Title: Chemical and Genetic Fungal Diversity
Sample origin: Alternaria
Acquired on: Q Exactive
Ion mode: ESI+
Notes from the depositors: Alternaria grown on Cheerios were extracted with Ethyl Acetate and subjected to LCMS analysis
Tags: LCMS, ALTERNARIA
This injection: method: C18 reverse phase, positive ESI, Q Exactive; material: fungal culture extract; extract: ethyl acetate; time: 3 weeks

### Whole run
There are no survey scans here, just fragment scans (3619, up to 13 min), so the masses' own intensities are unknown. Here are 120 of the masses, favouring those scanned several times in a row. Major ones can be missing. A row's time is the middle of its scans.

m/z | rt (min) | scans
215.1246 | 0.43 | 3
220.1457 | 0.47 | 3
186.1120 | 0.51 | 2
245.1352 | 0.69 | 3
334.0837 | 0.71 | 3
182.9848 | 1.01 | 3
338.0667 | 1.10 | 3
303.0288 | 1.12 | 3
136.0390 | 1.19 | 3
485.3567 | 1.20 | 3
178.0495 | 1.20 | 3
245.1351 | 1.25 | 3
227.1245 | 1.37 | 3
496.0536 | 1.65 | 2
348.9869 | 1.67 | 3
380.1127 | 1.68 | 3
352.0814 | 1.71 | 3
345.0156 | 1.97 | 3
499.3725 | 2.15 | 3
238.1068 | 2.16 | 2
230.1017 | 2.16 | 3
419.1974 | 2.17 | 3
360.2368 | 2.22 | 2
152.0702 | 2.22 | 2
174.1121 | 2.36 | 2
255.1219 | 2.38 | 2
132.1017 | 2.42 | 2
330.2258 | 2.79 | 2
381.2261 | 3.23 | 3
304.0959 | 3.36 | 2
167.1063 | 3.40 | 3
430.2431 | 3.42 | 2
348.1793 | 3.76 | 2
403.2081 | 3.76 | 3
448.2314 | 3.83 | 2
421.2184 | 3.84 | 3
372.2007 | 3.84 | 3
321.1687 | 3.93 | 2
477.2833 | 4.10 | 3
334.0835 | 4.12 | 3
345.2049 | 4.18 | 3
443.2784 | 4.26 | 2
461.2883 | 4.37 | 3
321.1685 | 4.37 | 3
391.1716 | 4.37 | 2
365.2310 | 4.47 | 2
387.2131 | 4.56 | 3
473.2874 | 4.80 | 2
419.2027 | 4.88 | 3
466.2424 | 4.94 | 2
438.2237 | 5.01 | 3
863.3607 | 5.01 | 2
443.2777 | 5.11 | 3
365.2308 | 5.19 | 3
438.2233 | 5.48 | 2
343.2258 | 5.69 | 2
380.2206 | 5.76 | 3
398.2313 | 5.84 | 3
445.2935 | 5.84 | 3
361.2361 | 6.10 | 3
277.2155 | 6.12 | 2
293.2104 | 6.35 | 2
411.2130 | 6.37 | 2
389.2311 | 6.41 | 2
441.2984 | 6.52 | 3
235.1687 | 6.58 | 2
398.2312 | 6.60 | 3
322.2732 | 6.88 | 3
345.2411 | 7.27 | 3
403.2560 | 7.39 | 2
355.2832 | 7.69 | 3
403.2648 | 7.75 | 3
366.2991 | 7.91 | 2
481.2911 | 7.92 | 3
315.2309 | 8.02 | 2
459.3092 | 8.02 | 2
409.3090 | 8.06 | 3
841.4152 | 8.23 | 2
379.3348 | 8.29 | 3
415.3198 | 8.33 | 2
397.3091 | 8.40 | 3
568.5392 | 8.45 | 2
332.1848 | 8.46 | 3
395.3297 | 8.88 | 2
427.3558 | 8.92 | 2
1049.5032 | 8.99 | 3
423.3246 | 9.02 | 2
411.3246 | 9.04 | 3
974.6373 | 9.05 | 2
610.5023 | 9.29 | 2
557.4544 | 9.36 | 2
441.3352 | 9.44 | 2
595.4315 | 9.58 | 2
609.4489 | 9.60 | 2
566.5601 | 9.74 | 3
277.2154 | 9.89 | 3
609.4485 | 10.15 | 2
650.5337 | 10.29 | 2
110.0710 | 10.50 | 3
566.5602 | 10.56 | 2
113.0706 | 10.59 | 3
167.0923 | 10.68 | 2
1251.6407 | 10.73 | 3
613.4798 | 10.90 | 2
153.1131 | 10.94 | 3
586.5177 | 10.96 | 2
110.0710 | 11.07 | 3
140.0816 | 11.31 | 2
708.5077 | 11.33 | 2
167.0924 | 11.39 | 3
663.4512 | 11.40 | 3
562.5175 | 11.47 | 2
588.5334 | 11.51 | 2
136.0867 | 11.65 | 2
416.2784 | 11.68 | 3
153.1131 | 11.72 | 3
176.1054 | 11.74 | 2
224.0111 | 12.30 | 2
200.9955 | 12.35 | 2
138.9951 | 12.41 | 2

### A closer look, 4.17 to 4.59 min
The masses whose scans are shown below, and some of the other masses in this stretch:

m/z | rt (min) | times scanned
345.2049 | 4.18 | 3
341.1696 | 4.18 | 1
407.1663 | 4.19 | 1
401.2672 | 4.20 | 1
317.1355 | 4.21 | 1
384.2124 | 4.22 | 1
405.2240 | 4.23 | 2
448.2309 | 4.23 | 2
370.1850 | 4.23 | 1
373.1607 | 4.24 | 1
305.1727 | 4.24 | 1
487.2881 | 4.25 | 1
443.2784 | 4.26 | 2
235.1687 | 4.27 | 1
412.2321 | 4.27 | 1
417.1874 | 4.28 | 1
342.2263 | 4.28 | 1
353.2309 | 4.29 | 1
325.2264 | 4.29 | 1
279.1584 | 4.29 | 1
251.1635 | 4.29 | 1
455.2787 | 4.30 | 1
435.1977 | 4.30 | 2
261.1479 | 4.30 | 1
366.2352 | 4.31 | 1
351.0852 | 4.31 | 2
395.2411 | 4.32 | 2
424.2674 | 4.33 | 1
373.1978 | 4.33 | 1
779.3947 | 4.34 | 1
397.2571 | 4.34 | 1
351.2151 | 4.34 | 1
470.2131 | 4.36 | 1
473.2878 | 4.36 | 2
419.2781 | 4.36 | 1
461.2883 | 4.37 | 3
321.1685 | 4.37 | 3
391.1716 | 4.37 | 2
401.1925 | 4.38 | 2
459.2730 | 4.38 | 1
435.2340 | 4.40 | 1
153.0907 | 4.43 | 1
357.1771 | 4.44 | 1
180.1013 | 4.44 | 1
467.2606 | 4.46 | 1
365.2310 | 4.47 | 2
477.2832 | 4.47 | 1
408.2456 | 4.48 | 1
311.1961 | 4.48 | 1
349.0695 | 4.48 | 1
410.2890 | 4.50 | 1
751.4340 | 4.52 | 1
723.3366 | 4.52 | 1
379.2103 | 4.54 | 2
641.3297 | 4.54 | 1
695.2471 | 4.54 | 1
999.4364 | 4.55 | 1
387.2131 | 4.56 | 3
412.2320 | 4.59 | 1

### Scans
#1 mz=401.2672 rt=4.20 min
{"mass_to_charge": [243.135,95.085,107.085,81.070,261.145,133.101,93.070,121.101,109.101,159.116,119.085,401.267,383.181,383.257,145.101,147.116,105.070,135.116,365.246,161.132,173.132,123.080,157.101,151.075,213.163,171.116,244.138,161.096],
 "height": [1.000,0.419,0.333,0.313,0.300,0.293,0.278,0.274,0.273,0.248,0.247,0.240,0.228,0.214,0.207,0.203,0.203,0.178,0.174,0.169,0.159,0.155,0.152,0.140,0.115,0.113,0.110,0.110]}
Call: The ion is C25H37O4+.
Annotated peaks: 81.070: C6H9+; 93.070: C7H9+; 95.085: C7H11+; 105.070: C8H9+; 107.085: C8H11+; 109.101: C8H13+; 119.085: C9H11+; 123.080: C8H11O+; 133.101: C10H13+; 135.116: C10H15+; 145.101: C11H13+; 147.116: C11H15+; 151.075: C9H11O2+; 157.101: C12H13+; 159.116: C12H15+; 161.096: C11H13O+; 161.132: C12H17+; 171.116: C13H15+; 173.132: C13H17+; 213.163: C16H21+; 365.246: C25H33O2+ loss of 2 H2O; 383.257: C25H35O3+ loss of H2O; 401.267: C25H37O4+ (precursor)

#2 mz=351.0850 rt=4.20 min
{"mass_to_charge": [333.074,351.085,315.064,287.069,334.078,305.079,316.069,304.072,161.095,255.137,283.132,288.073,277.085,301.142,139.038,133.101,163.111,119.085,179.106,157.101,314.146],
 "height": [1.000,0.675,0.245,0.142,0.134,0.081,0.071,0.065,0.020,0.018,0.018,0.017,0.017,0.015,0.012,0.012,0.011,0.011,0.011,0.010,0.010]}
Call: Likely formula C20H14O6 ([M+H]+, ion C20H15O6+).
Chance of each structure for C20H14O6 [M+H]+: Stemphyltoxin II, O=C1CCC2(O)c3c(ccc(O)c31)-c1ccc(O)c3c1C2C1OC1C3=O (10%); O=C1C=Cc2c3c4c(c(O)ccc4c4ccc(O)c1c24)C(O)C(O)C3O (9%); Alteichin, O=C1CC(O)C2c3c(ccc(O)c31)-c1ccc(O)c3c1C2(O)C=CC3=O (4%); other (77%)
Annotated peaks: 287.069: C19H11O3+ loss of CH2O2 + H2O; 305.079: C19H13O4+ loss of CH2O2; 315.064: C20H11O4+ loss of 2 H2O; 333.074: C20H13O5+ loss of H2O; 351.085: C20H15O6+ (precursor)

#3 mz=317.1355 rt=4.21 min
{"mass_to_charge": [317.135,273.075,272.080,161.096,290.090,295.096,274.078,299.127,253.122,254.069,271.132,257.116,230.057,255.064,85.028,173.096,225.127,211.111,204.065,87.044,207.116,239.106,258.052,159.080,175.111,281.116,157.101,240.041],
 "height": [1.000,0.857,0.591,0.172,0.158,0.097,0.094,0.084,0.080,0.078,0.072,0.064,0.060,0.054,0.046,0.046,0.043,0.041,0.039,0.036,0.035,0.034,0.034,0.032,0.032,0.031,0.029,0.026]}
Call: The ion is C16H22NaO5+. This ion alone may not settle the call.

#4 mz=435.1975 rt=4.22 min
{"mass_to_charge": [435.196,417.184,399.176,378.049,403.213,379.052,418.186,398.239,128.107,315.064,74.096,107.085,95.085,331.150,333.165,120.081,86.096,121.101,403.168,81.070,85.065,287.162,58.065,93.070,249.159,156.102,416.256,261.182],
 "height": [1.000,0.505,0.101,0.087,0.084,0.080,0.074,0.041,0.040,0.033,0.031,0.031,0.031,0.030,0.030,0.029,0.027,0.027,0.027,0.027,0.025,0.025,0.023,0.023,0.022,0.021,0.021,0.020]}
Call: The ion is C21H32NaO8+. A better scan would help confirm this.

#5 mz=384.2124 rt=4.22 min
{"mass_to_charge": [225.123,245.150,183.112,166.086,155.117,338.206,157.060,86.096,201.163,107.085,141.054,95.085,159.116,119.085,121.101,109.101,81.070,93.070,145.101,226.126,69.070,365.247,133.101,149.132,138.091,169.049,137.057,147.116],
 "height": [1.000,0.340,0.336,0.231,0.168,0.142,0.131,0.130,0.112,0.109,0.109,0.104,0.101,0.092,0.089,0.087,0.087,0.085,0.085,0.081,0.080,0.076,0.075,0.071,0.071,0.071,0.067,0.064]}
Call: Mass differences fit CH2O2 to 338.206. Fragments with one fitting formula: 159.116 C12H15+, 157.060 C6H9N2O3+, 155.117 C8H15N2O+, 149.132 C11H17+, 147.116 C11H15+, 145.101 C11H13+, 141.054 C7H9O3+, 138.091 C8H12NO+, 133.101 C10H13+, 119.085 C9H11+, 109.101 C8H13+, 107.085 C8H11+, 95.085 C7H11+, 93.070 C7H9+, 86.096 C5H12N+, 81.070 C6H9+, 69.070 C5H9+.

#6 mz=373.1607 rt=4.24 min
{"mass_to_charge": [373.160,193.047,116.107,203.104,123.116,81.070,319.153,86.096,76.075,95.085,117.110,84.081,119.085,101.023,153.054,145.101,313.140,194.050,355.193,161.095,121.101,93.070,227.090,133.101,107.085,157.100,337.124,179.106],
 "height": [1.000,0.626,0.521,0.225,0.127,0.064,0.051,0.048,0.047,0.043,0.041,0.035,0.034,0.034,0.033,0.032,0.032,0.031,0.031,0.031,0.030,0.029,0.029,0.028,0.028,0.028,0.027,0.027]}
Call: Likely formula C19H26O6 ([M+Na]+, ion C19H26NaO6+).
Annotated peaks: 81.070: C6H9+; 93.070: C7H9+; 95.085: C7H11+; 101.023: C4H5O3+; 107.085: C8H11+; 119.085: C9H11+; 123.116: C9H15+; 133.101: C10H13+; 145.101: C11H13+; 153.054: C8H9O3+; 161.095: C11H13O+; 179.106: C11H15O2+; 193.047: C8H10NaO4+; 203.104: C11H16NaO2+; 227.090: C11H15O5+; 313.140: C17H22NaO4+ loss of C2H4O2; 319.153: C18H23O5+ loss of CH3NaO; 373.160: C19H26NaO6+ (precursor)

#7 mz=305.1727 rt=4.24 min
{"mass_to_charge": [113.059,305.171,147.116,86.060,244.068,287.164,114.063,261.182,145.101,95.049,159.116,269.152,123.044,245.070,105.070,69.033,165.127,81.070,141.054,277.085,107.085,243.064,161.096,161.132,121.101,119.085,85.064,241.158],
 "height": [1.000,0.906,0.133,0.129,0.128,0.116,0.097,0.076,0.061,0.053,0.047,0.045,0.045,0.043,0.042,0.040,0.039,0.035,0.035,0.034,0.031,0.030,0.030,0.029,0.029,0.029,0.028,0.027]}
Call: Fragments with one fitting formula: 147.116 C11H15+, 145.101 C11H13+, 113.059 C6H9O2+, 95.049 C6H7O+, 86.060 C4H8NO+. Candidate ion formulas, none certain: C13H26ClN4O2+, score 0.09.

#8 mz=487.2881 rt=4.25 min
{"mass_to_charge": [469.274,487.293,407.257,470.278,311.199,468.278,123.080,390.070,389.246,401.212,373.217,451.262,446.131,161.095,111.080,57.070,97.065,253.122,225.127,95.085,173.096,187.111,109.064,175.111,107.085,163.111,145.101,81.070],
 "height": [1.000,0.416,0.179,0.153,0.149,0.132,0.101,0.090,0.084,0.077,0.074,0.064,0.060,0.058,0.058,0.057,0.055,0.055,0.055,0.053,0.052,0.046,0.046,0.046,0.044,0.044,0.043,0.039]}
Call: Fragments with one fitting formula: 123.080 C8H11O+, 111.080 C7H11O+, 97.065 C6H9O+, 95.085 C7H11+, 57.070 C4H9+.

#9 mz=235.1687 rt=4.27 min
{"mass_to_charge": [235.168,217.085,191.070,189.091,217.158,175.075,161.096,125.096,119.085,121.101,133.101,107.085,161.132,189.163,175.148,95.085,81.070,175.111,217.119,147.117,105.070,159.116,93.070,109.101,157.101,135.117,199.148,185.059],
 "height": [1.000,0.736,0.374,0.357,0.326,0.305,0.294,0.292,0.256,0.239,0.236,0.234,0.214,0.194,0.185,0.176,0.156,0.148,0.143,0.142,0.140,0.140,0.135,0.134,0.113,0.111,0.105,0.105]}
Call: The ion is C15H23O2+.
Chance of each structure for C15H22O2 [M+H]+: Valerenic acid, CC(=CC1CCC(C)C2CCC(C)=C12)C(=O)O (11%); other (89%)
Annotated peaks: 81.070: C6H9+; 93.070: C7H9+; 95.085: C7H11+; 105.070: C8H9+; 107.085: C8H11+; 109.101: C8H13+; 119.085: C9H11+; 125.096: C8H13O+; 133.101: C10H13+; 135.117: C10H15+; 147.117: C11H15+ loss of C4H8O2; 157.101: C12H13+; 159.116: C12H15+ loss of C3H8O2; 161.096: C11H13O+ loss of C4H10O; 161.132: C12H17+ loss of C3H6O2; 175.111: C12H15O+ loss of C3H8O; 175.148: C13H19+ loss of C2H4O2; 189.163: C14H21+ loss of CH2O2; 199.148: C15H19+ loss of 2 H2O; 217.158: C15H21O+ loss of H2O; 235.168: C15H23O2+ (precursor)

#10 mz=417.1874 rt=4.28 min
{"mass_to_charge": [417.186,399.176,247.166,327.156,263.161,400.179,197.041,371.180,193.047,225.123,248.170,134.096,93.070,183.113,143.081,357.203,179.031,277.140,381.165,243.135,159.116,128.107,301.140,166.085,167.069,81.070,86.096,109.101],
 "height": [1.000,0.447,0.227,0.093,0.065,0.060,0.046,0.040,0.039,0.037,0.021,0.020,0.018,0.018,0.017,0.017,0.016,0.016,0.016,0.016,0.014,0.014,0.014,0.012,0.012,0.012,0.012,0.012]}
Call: Likely formula C21H30O7 ([M+Na]+, ion C21H30NaO7+).
Annotated peaks: 93.070: C7H9+; 193.047: C8H10NaO4+; 197.041: C7H10NaO5+; 247.166: C14H24NaO2+; 263.161: C14H24NaO3+; 327.156: C18H24NaO4+ loss of C3H6O3; 399.176: C21H28NaO6+ loss of H2O; 417.186: C21H30NaO7+ (precursor)

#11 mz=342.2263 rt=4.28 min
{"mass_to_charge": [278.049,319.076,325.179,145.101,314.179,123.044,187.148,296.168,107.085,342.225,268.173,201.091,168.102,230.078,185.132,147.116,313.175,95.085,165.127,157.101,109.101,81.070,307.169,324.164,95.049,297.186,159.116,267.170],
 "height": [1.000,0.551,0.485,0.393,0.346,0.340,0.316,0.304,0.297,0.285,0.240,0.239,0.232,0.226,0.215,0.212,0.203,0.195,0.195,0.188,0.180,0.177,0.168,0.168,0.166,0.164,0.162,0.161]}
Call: The ion is C18H32NO5+. A better scan would help confirm this.

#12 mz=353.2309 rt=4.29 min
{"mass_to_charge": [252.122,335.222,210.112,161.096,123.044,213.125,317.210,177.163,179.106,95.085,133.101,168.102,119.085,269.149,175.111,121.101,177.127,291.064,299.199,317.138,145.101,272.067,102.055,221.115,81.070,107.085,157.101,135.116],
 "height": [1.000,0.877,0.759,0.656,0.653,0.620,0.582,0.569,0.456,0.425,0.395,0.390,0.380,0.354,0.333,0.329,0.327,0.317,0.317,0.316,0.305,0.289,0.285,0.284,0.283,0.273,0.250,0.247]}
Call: The ion is C20H33O5+.
Annotated peaks: 81.070: C6H9+; 95.085: C7H11+; 107.085: C8H11+; 119.085: C9H11+; 123.044: C7H7O2+; 133.101: C10H13+; 135.116: C10H15+; 145.101: C11H13+; 157.101: C12H13+; 161.096: C11H13O+; 175.111: C12H15O+; 177.127: C12H17O+; 177.163: C13H21+; 179.106: C11H15O2+; 299.199: C20H27O2+ loss of 3 H2O; 317.210: C20H29O3+ loss of 2 H2O

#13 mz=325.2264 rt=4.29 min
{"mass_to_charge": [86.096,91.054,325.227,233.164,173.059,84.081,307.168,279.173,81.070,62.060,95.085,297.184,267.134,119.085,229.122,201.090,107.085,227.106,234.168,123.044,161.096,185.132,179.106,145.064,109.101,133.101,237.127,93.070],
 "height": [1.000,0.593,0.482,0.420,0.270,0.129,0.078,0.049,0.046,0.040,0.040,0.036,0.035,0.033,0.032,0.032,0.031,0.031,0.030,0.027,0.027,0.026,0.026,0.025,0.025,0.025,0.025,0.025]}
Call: [M]+ of C21H29N2O, probably Denatonium, CC[N+](CC)(CC(=O)Nc1c(C)cccc1C)Cc1ccccc1. Likely class: Carboxylic acids and derivatives.
Chance of each structure for C21H29N2O [M]+: Denatonium, CC[N+](CC)(CC(=O)Nc1c(C)cccc1C)Cc1ccccc1 (86%); other (14%)
Annotated peaks: 62.060: C2H8NO+; 81.070: C6H9+; 84.081: C5H10N+; 86.096: C5H12N+; 91.054: C7H7+ benzyl/tropylium; 95.085: C7H11+; 233.164: C14H21N2O+ loss of C7H8; 325.227: C21H29N2O+ (precursor)

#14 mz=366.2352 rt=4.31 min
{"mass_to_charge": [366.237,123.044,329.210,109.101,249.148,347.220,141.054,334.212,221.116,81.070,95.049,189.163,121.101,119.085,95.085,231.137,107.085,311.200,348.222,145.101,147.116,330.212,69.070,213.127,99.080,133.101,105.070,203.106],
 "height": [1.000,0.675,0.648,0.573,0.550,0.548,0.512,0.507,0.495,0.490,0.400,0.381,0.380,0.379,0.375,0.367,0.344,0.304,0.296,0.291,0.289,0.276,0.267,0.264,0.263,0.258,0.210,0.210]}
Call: Tentative composition C21H33O5+. What was isolated is the M+1 isotope of that ion.

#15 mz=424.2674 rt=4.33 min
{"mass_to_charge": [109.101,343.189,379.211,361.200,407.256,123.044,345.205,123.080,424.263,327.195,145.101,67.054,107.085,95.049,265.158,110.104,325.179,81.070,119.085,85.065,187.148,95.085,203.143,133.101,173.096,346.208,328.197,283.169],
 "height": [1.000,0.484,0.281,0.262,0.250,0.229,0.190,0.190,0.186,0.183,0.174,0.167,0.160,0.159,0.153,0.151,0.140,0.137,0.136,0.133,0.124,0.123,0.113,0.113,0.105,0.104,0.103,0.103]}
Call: Likely formula C23H34O6 ([M+NH4]+, ion C23H38NO6+).
Annotated peaks: 67.054: C5H7+; 81.070: C6H9+; 85.065: C5H9O+; 95.049: C6H7O+; 95.085: C7H11+; 107.085: C8H11+; 109.101: C8H13+; 119.085: C9H11+; 123.044: C7H7O2+; 123.080: C8H11O+; 133.101: C10H13+; 145.101: C11H13+; 173.096: C12H13O+; 187.148: C14H19+; 203.143: C14H19O+; 325.179: C21H25O3+; 327.195: C21H27O3+; 343.189: C21H27O4+; 345.205: C21H29O4+; 361.200: C21H29O5+; 379.211: C21H31O6+ loss of C2H7N; 424.263: C23H38NO6+ (precursor)

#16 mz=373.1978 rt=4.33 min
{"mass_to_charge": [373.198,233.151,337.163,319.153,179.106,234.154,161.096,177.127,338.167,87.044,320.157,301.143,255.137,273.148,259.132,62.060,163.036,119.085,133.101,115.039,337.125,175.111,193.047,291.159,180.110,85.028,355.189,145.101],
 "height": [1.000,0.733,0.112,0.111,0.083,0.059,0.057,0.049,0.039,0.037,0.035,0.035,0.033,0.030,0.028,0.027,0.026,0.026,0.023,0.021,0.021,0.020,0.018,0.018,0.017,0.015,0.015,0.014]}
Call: Likely formula C20H30O5 ([M+Na]+, ion C20H30NaO5+).
Annotated peaks: 87.044: C4H7O2+; 161.096: C11H13O+; 177.127: C12H17O+; 179.106: C11H15O2+; 233.151: C13H22NaO2+; 255.137: C17H19O2+; 273.148: C17H21O3+; 373.198: C20H30NaO5+ (precursor)

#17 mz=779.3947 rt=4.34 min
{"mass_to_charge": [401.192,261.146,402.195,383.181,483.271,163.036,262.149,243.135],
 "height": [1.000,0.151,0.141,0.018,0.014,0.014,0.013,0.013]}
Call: Tentative composition C42H60NaO12+. This ion alone may not settle the call.
Annotated peaks: 261.146: C14H22NaO3+; 401.192: C21H30NaO6+

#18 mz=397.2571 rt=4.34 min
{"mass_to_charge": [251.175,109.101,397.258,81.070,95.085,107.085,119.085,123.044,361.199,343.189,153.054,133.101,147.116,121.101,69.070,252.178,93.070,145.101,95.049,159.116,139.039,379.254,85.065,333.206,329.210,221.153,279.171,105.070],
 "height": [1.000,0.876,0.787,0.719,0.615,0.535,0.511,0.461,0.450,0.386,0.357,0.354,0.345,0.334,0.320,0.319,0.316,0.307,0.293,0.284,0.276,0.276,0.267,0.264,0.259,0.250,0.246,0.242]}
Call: Likely formula C22H36O6 ([M+H]+, ion C22H37O6+). Likely class: Prenol lipids.
Annotated peaks: 69.070: C5H9+; 81.070: C6H9+; 85.065: C5H9O+; 93.070: C7H9+; 95.049: C6H7O+; 95.085: C7H11+; 105.070: C8H9+; 107.085: C8H11+; 109.101: C8H13+; 119.085: C9H11+; 123.044: C7H7O2+; 133.101: C10H13+; 139.039: C7H7O3+; 145.101: C11H13+; 147.116: C11H15+; 153.054: C8H9O3+; 159.116: C12H15+; 221.153: C14H21O2+; 329.210: C21H29O3+; 333.206: C20H29O4+; 397.258: C22H37O6+ (precursor)

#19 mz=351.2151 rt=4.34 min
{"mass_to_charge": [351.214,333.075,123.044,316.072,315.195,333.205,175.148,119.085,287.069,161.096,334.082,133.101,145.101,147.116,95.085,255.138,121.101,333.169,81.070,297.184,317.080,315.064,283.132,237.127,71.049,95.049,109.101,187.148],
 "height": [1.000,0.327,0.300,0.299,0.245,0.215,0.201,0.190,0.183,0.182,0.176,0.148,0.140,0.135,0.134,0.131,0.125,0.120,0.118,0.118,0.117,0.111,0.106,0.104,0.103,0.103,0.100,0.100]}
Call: Elutes with scan 16, and together they fit one molecule, C20H30O5, as [M+Na]+ there and [M+H]+ here. The ion is then C20H31O5+.
Annotated peaks: 71.049: C4H7O+; 81.070: C6H9+; 95.049: C6H7O+; 95.085: C7H11+; 109.101: C8H13+; 119.085: C9H11+; 123.044: C7H7O2+; 133.101: C10H13+; 145.101: C11H13+; 147.116: C11H15+; 161.096: C11H13O+; 175.148: C13H19+; 187.148: C14H19+; 237.127: C17H17O+; 255.138: C17H19O2+; 297.184: C20H25O2+ loss of 3 H2O; 315.195: C20H27O3+ loss of 2 H2O; 333.205: C20H29O4+ loss of H2O; 351.214: C20H31O5+ (precursor)

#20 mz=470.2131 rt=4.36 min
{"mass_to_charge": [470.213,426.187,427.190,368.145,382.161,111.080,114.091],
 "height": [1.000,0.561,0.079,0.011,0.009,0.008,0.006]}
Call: Likely formula C24H33NO7 ([M+Na]+, ion C24H33NNaO7+).
Annotated peaks: 426.187: C22H29NNaO6+ loss of C2H4O; 470.213: C24H33NNaO7+ (precursor)

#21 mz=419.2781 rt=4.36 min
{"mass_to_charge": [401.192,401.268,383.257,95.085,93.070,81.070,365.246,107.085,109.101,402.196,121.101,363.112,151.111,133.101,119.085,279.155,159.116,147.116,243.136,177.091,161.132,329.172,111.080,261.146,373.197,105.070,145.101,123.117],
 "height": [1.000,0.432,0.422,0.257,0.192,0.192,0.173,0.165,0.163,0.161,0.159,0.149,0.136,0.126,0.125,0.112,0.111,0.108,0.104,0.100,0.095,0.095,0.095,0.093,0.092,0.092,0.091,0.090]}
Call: Likely formula C25H38O5 ([M+H]+, ion C25H39O5+).
Annotated peaks: 81.070: C6H9+; 93.070: C7H9+; 95.085: C7H11+; 105.070: C8H9+; 107.085: C8H11+; 109.101: C8H13+; 111.080: C7H11O+; 119.085: C9H11+; 123.117: C9H15+; 133.101: C10H13+; 145.101: C11H13+; 147.116: C11H15+; 151.111: C10H15O+; 159.116: C12H15+; 161.132: C12H17+; 177.091: C11H13O2+; 365.246: C25H33O2+ loss of 3 H2O; 383.257: C25H35O3+ loss of 2 H2O; 401.268: C25H37O4+ loss of H2O

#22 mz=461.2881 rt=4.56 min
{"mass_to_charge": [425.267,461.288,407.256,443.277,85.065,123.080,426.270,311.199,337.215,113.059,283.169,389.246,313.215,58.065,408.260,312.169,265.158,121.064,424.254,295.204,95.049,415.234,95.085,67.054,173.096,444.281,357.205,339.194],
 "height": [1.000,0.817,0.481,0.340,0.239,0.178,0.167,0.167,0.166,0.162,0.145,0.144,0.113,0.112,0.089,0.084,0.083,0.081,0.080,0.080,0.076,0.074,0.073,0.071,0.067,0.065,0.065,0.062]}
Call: Likely formula C27H40O6 ([M+H]+, ion C27H41O6+). Likely class: Steroids and steroid derivatives.
Annotated peaks: 67.054: C5H7+; 85.065: C5H9O+; 95.049: C6H7O+; 95.085: C7H11+; 113.059: C6H9O2+; 121.064: C8H9O+; 123.080: C8H11O+; 173.096: C12H13O+; 283.169: C19H23O2+; 295.204: C21H27O+; 311.199: C21H27O2+; 313.215: C21H29O2+; 357.205: C22H29O4+; 389.246: C27H33O2+; 407.256: C27H35O3+ loss of 3 H2O; 425.267: C27H37O4+ loss of 2 H2O; 443.277: C27H39O5+ loss of H2O; 461.288: C27H41O6+ (precursor)

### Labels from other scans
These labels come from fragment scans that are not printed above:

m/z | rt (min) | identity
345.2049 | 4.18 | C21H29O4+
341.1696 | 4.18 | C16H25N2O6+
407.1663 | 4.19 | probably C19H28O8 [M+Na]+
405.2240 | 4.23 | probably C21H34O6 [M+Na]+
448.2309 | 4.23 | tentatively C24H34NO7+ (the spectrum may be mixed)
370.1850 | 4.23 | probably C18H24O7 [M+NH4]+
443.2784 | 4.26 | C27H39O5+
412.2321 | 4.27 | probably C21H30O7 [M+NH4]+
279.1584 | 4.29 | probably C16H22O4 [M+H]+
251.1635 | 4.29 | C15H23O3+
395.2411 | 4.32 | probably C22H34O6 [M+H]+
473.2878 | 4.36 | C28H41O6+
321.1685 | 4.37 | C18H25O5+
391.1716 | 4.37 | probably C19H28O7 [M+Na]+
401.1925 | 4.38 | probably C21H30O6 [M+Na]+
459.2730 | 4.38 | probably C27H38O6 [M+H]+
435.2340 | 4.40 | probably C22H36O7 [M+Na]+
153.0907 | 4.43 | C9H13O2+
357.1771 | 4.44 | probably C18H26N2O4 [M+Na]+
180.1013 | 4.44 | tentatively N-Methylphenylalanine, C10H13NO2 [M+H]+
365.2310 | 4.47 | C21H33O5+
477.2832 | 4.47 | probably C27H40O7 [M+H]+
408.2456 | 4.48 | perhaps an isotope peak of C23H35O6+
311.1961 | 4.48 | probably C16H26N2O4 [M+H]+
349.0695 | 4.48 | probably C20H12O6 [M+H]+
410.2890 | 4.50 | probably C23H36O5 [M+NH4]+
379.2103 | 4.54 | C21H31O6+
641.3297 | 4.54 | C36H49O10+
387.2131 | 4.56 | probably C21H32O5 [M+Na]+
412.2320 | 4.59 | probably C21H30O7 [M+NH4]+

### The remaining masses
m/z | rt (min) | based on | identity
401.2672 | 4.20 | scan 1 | C25H37O4+
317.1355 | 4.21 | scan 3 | probably C16H22NaO5+
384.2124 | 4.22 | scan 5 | unknown
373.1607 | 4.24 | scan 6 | probably C19H26O6 [M+Na]+
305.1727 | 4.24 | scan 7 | unknown
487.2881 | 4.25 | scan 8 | unknown
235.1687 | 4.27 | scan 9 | C15H23O2+
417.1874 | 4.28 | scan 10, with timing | probably [M+Na]+ of the molecule that gives 412.2321 (C21H30O7)
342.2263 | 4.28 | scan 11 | probably C18H32NO5+
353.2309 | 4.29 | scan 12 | C20H33O5+
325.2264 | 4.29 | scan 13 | likely Denatonium, C21H29N2O [M]+, usually a lab contaminant
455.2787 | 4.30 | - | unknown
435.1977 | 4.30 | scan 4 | probably C21H32NaO8+
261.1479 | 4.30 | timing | probably [M+H-H2O]+ of the molecule that gives 279.1584 (C16H22O4)
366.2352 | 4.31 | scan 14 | perhaps an isotope peak of C21H33O5+
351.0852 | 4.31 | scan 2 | probably C20H14O6 [M+H]+
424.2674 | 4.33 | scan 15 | probably C23H34O6 [M+NH4]+
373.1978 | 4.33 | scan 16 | probably C20H30O5 [M+Na]+
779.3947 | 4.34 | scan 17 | tentatively C42H60NaO12+
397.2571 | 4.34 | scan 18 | probably C22H36O6 [M+H]+
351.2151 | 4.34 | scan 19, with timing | probably [M+H]+ of the molecule that gives 373.1978 (C20H30O5)
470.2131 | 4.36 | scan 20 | probably C24H33NO7 [M+Na]+
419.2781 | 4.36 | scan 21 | probably C25H38O5 [M+H]+
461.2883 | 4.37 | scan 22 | probably C27H40O6 [M+H]+
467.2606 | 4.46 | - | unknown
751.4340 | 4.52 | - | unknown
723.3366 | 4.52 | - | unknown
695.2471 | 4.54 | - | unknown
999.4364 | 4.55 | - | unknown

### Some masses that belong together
- At 4.27 min, 2 masses probably come from one molecule, C21H30O7: 412.2321 [M+NH4]+ and 417.1874 [M+Na]+.
- At 4.29 min, 2 masses probably come from one molecule, C16H22O4: 279.1584 [M+H]+ and 261.1479 [M+H-H2O]+.
- At 4.33 min, 2 masses probably come from one molecule, C20H30O5: 373.1978 [M+Na]+ and 351.2151 [M+H]+.